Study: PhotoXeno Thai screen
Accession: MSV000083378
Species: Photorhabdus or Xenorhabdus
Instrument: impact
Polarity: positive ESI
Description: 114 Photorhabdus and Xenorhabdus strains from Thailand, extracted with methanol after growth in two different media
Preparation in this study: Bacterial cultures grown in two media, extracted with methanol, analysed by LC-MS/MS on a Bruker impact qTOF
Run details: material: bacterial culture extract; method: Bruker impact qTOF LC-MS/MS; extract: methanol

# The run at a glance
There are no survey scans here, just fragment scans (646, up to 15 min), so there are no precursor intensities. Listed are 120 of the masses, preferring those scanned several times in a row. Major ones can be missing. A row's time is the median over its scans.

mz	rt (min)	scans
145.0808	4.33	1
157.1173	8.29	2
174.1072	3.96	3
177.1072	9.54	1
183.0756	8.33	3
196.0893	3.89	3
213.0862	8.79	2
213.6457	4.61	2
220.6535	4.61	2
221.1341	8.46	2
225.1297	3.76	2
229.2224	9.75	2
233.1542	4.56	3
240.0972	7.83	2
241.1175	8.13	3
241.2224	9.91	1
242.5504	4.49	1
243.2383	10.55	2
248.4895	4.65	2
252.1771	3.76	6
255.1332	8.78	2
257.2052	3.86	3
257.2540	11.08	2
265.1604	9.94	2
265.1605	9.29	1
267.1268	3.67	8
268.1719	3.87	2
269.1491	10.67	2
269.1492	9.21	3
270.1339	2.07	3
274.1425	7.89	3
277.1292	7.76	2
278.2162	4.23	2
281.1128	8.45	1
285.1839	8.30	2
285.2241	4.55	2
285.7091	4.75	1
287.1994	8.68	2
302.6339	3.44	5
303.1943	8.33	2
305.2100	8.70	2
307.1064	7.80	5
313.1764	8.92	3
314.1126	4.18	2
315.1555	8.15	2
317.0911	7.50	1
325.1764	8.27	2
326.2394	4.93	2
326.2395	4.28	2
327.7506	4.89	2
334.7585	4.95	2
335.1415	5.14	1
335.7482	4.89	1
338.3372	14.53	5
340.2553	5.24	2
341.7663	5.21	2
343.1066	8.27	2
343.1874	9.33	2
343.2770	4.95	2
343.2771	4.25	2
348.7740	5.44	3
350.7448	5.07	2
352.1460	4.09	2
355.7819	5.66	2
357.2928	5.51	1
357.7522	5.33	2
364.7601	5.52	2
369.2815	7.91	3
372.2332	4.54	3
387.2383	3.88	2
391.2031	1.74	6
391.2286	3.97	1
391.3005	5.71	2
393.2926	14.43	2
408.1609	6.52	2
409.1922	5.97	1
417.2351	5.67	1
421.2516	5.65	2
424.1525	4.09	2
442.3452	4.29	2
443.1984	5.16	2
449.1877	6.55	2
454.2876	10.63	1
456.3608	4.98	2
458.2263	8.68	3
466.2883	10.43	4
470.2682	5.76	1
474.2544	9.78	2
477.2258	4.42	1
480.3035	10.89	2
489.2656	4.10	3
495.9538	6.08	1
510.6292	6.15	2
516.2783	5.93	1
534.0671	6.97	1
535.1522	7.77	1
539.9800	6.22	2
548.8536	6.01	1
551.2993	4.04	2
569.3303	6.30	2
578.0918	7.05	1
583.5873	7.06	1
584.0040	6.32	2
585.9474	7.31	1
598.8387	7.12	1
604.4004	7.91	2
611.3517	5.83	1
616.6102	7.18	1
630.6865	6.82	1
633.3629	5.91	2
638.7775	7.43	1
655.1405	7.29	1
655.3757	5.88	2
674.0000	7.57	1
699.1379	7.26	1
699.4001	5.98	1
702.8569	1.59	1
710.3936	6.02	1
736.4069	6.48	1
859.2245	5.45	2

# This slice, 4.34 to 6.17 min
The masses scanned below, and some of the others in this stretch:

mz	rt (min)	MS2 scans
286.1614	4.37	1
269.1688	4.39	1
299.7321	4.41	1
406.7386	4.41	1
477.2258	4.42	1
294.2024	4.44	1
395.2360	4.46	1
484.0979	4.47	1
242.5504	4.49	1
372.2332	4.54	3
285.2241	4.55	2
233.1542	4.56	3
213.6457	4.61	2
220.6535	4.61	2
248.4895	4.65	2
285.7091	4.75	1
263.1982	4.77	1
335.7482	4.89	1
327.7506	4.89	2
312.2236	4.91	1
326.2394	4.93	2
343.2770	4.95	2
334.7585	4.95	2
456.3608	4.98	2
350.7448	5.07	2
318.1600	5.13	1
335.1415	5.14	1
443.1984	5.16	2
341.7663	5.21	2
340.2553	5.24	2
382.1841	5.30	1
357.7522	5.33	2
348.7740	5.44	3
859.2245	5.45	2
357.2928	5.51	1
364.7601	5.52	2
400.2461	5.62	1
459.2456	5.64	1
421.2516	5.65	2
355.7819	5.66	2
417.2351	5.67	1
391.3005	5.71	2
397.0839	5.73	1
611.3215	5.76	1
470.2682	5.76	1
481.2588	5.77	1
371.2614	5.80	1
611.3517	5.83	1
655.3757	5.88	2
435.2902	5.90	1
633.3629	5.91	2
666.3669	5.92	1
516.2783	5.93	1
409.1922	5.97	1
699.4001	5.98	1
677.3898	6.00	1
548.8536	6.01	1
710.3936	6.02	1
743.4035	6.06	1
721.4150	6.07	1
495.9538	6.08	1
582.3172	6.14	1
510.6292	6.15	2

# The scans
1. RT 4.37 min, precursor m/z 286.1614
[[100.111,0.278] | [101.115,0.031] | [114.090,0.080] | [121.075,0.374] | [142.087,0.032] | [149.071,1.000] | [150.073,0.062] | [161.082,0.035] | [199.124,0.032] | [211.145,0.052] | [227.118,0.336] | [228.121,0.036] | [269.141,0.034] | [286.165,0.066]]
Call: Tentative composition C15H20N5O+. This scan alone may not settle the call.

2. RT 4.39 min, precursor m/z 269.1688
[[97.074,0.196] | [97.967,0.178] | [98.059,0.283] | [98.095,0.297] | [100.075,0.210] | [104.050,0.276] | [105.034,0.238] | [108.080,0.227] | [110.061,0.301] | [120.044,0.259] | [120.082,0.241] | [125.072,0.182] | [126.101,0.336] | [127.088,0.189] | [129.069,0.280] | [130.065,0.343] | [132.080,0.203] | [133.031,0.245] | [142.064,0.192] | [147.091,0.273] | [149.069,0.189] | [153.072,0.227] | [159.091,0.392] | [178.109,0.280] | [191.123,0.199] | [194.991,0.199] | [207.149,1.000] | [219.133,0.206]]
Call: Losses from the precursor: C6H6 to 191.123. By mass alone: 127.088 C6H11N2O+, 98.095 C6H12N+.

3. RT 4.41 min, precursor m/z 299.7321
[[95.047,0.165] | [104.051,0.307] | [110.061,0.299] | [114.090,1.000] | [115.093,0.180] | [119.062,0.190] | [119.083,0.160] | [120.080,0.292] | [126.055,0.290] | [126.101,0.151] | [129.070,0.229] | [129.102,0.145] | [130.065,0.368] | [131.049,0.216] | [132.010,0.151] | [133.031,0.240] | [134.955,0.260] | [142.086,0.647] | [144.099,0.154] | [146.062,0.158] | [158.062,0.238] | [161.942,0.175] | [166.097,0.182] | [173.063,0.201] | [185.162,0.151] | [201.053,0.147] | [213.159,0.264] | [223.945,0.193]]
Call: Unknown.

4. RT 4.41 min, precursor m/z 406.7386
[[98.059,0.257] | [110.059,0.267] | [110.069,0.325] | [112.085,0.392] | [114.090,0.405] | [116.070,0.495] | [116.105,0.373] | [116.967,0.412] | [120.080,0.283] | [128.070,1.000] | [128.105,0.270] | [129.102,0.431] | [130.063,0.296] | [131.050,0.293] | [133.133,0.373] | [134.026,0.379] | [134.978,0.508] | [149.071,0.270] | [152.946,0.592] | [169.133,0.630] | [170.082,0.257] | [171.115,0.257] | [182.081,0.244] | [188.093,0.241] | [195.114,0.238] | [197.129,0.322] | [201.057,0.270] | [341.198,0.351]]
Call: By mass alone: 133.133 C6H17N2O+, 116.070 C5H10NO2+.

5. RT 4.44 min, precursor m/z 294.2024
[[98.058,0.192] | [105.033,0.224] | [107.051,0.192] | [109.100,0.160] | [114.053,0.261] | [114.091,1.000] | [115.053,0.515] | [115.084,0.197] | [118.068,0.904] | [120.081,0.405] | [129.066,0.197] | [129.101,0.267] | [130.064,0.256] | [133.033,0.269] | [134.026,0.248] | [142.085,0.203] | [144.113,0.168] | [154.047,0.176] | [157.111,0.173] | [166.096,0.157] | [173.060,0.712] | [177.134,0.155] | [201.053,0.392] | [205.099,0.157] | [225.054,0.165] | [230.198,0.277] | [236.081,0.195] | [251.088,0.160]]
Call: By mass alone: 120.081 C8H10N+, 115.084 C5H11N2O+.

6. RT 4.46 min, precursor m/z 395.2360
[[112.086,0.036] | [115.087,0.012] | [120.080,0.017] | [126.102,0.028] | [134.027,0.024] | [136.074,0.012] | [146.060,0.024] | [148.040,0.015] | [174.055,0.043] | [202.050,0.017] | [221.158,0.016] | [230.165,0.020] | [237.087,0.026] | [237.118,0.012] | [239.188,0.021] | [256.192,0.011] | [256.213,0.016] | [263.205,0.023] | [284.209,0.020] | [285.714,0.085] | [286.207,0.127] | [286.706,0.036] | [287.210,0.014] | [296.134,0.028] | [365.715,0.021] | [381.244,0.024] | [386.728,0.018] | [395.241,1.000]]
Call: By mass alone: 115.087 C5H11N2O+.

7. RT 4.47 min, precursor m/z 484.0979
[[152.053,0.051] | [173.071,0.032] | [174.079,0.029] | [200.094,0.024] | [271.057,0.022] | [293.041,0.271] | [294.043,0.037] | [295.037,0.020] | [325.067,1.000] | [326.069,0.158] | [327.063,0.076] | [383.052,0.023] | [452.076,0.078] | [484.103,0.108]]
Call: Tentative formulas, best first: C20H23NO11P+, score 0.09.

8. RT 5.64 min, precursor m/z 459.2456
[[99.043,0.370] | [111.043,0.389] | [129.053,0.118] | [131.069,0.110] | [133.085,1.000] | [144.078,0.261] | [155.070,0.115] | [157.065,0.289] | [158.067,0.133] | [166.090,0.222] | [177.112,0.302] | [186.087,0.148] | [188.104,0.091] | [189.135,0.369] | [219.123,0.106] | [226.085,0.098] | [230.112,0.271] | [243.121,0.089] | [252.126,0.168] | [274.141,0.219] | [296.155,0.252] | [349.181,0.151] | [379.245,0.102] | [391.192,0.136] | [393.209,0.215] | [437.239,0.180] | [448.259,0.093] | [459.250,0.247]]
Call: Tentative formulas, best first: C25H35N2O6+, score 0.12.

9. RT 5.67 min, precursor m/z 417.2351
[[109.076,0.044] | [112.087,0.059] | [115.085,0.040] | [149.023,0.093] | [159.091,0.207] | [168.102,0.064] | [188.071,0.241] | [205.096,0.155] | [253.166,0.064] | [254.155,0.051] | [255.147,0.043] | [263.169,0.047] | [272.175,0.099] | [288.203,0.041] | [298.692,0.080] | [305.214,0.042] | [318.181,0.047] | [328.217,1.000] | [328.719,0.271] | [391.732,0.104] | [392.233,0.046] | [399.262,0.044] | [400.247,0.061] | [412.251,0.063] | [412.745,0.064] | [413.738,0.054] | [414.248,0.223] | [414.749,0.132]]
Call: Tentative composition C23H33N2O5+. This scan alone may not settle the call.

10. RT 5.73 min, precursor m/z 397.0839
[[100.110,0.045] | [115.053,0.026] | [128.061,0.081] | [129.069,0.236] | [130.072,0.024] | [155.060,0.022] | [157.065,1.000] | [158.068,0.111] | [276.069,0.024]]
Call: Peaks explained: 157.065 C11H9O+, 129.069 C10H9+, 100.110 C6H14N+. Tentative composition C17H21N2O5S2+.
Possible structures for C17H20N2O5S2 [M+H]+ (probability): NC(CSSCC(NC(=O)C=CC=Cc1ccccc1)C(=O)O)C(=O)O (in silico) (16%); not listed (84%)

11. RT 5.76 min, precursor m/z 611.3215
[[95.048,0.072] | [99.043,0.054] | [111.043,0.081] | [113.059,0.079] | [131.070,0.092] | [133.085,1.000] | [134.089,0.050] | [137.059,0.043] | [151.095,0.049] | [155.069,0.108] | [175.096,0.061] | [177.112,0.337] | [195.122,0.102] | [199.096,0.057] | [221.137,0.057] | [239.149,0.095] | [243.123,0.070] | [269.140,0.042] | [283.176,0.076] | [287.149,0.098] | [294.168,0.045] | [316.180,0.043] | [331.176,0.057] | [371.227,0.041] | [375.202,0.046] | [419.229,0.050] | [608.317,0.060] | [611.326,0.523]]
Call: Tentative formulas, best first: C28H51O14+, score 0.26; C35H47O9+, score 0.09.

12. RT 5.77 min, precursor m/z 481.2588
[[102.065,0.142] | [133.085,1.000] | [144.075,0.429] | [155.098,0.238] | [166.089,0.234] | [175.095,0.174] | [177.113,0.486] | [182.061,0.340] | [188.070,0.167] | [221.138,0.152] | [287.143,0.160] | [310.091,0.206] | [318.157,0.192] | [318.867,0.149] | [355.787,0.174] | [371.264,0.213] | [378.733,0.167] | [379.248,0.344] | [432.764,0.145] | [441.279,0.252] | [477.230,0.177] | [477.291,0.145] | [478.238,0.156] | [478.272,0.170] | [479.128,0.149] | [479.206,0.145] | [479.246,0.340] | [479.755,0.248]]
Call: Tentative composition C20H42NaO11+. This scan alone may not settle the call.

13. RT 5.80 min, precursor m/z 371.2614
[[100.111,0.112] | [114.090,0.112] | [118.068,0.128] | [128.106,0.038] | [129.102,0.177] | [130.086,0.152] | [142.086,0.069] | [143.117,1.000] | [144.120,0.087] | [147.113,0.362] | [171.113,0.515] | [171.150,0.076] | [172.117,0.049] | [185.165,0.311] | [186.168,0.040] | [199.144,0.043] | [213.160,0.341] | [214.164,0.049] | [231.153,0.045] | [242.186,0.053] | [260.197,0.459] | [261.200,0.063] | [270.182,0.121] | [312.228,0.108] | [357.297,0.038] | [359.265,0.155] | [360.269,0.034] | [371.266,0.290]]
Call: By mass alone: 100.111 C6H14N+. Tentative formulas, best first: C18H35N4O4+, score 0.14.

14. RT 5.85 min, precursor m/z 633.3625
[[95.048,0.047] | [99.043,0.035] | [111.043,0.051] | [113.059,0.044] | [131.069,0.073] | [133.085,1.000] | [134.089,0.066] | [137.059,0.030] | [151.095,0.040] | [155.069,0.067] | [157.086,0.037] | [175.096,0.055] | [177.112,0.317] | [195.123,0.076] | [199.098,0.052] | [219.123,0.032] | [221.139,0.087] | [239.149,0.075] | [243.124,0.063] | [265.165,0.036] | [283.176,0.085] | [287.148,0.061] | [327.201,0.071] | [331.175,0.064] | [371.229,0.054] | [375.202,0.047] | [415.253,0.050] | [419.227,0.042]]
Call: Tentative composition C28H57O15+. This scan alone may not settle the call.
Possible structures for C28H56O15 [M+H]+ (probability): COC(=O)CCOCCOCCOCCOCCOCCOCCOCCOCCOCCOCCOCCOCCO (27%); CC(=O)OCCOCCOCCOCCOCCOCCOCCOCCOCCOCCOCCOCCOCCO (7%); not listed (66%)

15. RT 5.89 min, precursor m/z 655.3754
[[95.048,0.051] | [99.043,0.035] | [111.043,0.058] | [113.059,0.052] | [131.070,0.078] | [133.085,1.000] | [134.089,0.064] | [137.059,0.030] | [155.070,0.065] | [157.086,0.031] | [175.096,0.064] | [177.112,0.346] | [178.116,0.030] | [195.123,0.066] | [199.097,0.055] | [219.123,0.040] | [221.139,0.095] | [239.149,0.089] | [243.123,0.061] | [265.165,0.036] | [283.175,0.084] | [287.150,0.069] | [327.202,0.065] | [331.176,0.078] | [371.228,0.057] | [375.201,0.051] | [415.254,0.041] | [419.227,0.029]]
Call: Tentative formulas, best first: C38H55O9+, score 0.10.

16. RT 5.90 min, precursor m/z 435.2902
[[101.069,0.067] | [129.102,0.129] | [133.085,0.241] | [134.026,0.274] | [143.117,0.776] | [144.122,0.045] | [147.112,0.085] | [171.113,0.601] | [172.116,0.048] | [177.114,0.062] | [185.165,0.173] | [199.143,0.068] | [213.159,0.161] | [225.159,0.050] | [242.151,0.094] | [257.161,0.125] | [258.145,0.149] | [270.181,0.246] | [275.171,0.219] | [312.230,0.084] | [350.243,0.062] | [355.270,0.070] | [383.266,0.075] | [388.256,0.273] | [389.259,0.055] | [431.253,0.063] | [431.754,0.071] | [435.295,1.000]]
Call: By mass alone: 101.069 C4H9N2O+.

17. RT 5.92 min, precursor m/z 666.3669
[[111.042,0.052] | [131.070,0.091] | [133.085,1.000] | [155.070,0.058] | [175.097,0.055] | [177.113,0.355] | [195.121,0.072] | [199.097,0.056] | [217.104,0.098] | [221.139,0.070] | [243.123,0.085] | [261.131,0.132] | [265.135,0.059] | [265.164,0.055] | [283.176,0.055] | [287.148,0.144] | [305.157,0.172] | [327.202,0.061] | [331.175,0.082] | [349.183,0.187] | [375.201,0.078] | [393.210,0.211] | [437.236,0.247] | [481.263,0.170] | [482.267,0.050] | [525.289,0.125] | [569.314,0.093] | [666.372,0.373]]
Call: Tentative formulas, best first: C31H56NO14+, score 0.20.

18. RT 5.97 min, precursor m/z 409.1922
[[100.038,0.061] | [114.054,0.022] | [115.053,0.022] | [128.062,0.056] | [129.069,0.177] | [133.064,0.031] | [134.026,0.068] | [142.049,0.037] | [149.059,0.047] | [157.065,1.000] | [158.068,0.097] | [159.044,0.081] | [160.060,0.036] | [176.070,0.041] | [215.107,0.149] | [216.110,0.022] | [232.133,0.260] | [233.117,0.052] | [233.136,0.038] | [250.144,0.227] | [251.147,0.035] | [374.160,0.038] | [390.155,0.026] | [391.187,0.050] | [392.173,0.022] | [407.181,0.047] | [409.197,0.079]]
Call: Likely formula C20H28N2O7 ([M+H]+, ion C20H29N2O7+). This scan alone may not settle the call.

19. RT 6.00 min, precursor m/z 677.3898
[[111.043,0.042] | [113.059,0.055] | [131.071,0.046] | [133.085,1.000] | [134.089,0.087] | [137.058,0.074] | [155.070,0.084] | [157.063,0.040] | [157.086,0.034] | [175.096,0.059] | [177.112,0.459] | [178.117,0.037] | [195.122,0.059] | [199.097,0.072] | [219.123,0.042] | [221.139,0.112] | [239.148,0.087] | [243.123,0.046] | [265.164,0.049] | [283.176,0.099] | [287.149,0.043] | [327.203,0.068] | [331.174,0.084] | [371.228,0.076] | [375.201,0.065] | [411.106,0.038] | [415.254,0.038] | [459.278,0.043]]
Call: Tentative formulas, best first: C37H57O11+, score 0.10.

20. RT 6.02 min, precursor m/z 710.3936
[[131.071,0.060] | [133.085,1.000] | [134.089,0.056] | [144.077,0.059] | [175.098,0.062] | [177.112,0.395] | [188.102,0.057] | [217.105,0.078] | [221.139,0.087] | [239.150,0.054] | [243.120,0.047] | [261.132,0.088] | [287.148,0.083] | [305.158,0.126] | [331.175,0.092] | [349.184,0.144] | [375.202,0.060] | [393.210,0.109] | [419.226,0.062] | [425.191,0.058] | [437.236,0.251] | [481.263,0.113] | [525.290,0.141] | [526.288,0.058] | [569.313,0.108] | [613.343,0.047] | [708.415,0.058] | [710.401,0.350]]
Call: Tentative formulas, best first: C33H60NO15+, score 0.13.

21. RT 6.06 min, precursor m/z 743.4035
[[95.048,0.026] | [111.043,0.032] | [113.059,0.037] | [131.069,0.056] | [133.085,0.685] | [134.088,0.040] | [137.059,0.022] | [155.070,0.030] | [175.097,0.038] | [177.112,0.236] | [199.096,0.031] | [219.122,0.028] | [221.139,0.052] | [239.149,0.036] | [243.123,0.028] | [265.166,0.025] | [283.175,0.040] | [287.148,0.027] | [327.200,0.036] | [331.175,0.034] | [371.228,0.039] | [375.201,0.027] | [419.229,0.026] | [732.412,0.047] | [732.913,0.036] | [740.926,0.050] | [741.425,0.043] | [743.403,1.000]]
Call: Tentative formulas, best first: C34H63O17+, score 0.12.

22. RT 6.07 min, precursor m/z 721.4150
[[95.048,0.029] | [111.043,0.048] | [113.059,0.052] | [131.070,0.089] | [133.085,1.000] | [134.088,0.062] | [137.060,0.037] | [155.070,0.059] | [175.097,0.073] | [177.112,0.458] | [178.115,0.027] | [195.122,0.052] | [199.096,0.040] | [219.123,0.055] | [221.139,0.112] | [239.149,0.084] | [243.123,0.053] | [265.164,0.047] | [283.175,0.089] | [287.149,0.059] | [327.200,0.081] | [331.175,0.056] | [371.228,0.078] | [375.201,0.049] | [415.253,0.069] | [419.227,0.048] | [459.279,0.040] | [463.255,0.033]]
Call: Tentative formulas, best first: C39H61O12+, score 0.13.

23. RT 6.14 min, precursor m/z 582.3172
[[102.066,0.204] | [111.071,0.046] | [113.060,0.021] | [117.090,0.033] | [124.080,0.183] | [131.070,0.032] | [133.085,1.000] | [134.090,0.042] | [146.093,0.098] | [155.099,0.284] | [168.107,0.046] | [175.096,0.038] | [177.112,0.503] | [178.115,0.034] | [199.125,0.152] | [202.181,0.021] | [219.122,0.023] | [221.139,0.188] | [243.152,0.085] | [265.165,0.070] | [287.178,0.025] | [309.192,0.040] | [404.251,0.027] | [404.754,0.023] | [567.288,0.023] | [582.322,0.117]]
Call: Peaks explained: 221.139 C10H21O5+, 199.125 C12H20Cl+. Tentative composition C24H53ClNO12+.
Possible structures for C24H49ClO12 [M+NH4]+ (probability): OCCOCCOCCOCCOCCOCCOCCOCCOCCOCCOCCOCCCl (50%); not listed (50%)

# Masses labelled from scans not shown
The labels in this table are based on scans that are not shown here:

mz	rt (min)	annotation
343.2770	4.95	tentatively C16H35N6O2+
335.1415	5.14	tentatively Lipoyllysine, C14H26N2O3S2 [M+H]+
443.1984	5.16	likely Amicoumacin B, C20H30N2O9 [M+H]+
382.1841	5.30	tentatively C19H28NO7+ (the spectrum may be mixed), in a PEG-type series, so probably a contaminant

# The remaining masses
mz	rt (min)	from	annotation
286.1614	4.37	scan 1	tentatively C15H20N5O+
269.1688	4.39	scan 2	unknown
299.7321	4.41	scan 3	unknown
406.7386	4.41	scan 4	unknown
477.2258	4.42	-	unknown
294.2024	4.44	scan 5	unknown
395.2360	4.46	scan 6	unknown
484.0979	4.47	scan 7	unknown
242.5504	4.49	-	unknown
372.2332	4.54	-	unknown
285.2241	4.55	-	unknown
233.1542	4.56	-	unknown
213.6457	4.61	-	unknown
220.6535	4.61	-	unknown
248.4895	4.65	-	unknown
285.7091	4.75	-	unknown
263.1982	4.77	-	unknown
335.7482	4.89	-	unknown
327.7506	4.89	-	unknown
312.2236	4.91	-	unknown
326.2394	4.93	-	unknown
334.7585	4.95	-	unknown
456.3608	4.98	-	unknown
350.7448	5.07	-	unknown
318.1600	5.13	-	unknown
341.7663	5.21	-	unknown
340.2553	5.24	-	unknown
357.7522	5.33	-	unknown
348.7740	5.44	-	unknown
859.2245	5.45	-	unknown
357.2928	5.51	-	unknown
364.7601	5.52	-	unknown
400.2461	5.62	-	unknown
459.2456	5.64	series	likely an ethoxylated polymer, in a series 44.026 Da apart in neutral mass
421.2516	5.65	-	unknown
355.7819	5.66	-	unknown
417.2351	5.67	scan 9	tentatively C23H33N2O5+
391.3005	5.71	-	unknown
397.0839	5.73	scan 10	tentatively C17H21N2O5S2+
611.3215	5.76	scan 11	unknown
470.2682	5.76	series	likely an ethoxylated polymer, in a series 44.026 Da apart in neutral mass
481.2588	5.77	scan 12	tentatively C20H42NaO11+, in a PEG-type series, so probably a contaminant
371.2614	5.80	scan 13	unknown
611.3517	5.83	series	likely an ethoxylated polymer, in a series 44.026 Da apart in neutral mass
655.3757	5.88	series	likely an ethoxylated polymer, in a series 44.026 Da apart in neutral mass
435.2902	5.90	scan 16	unknown
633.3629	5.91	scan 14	tentatively C28H57O15+, in a PEG-type series, so probably a contaminant
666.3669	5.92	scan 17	unknown
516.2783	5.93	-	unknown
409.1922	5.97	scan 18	probably C20H28N2O7 [M+H]+
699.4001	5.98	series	likely an ethoxylated polymer, in a series 44.026 Da apart in neutral mass
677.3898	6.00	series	likely an ethoxylated polymer, in a series 44.026 Da apart in neutral mass
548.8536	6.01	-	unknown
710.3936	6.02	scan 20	unknown
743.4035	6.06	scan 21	unknown
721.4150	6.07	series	likely an ethoxylated polymer, in a series 44.026 Da apart in neutral mass
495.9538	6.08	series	likely an ethoxylated polymer, in a series 44.026 Da apart in neutral mass
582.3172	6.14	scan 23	tentatively C24H53ClNO12+
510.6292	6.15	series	likely an ethoxylated polymer, in a series 44.026 Da apart in neutral mass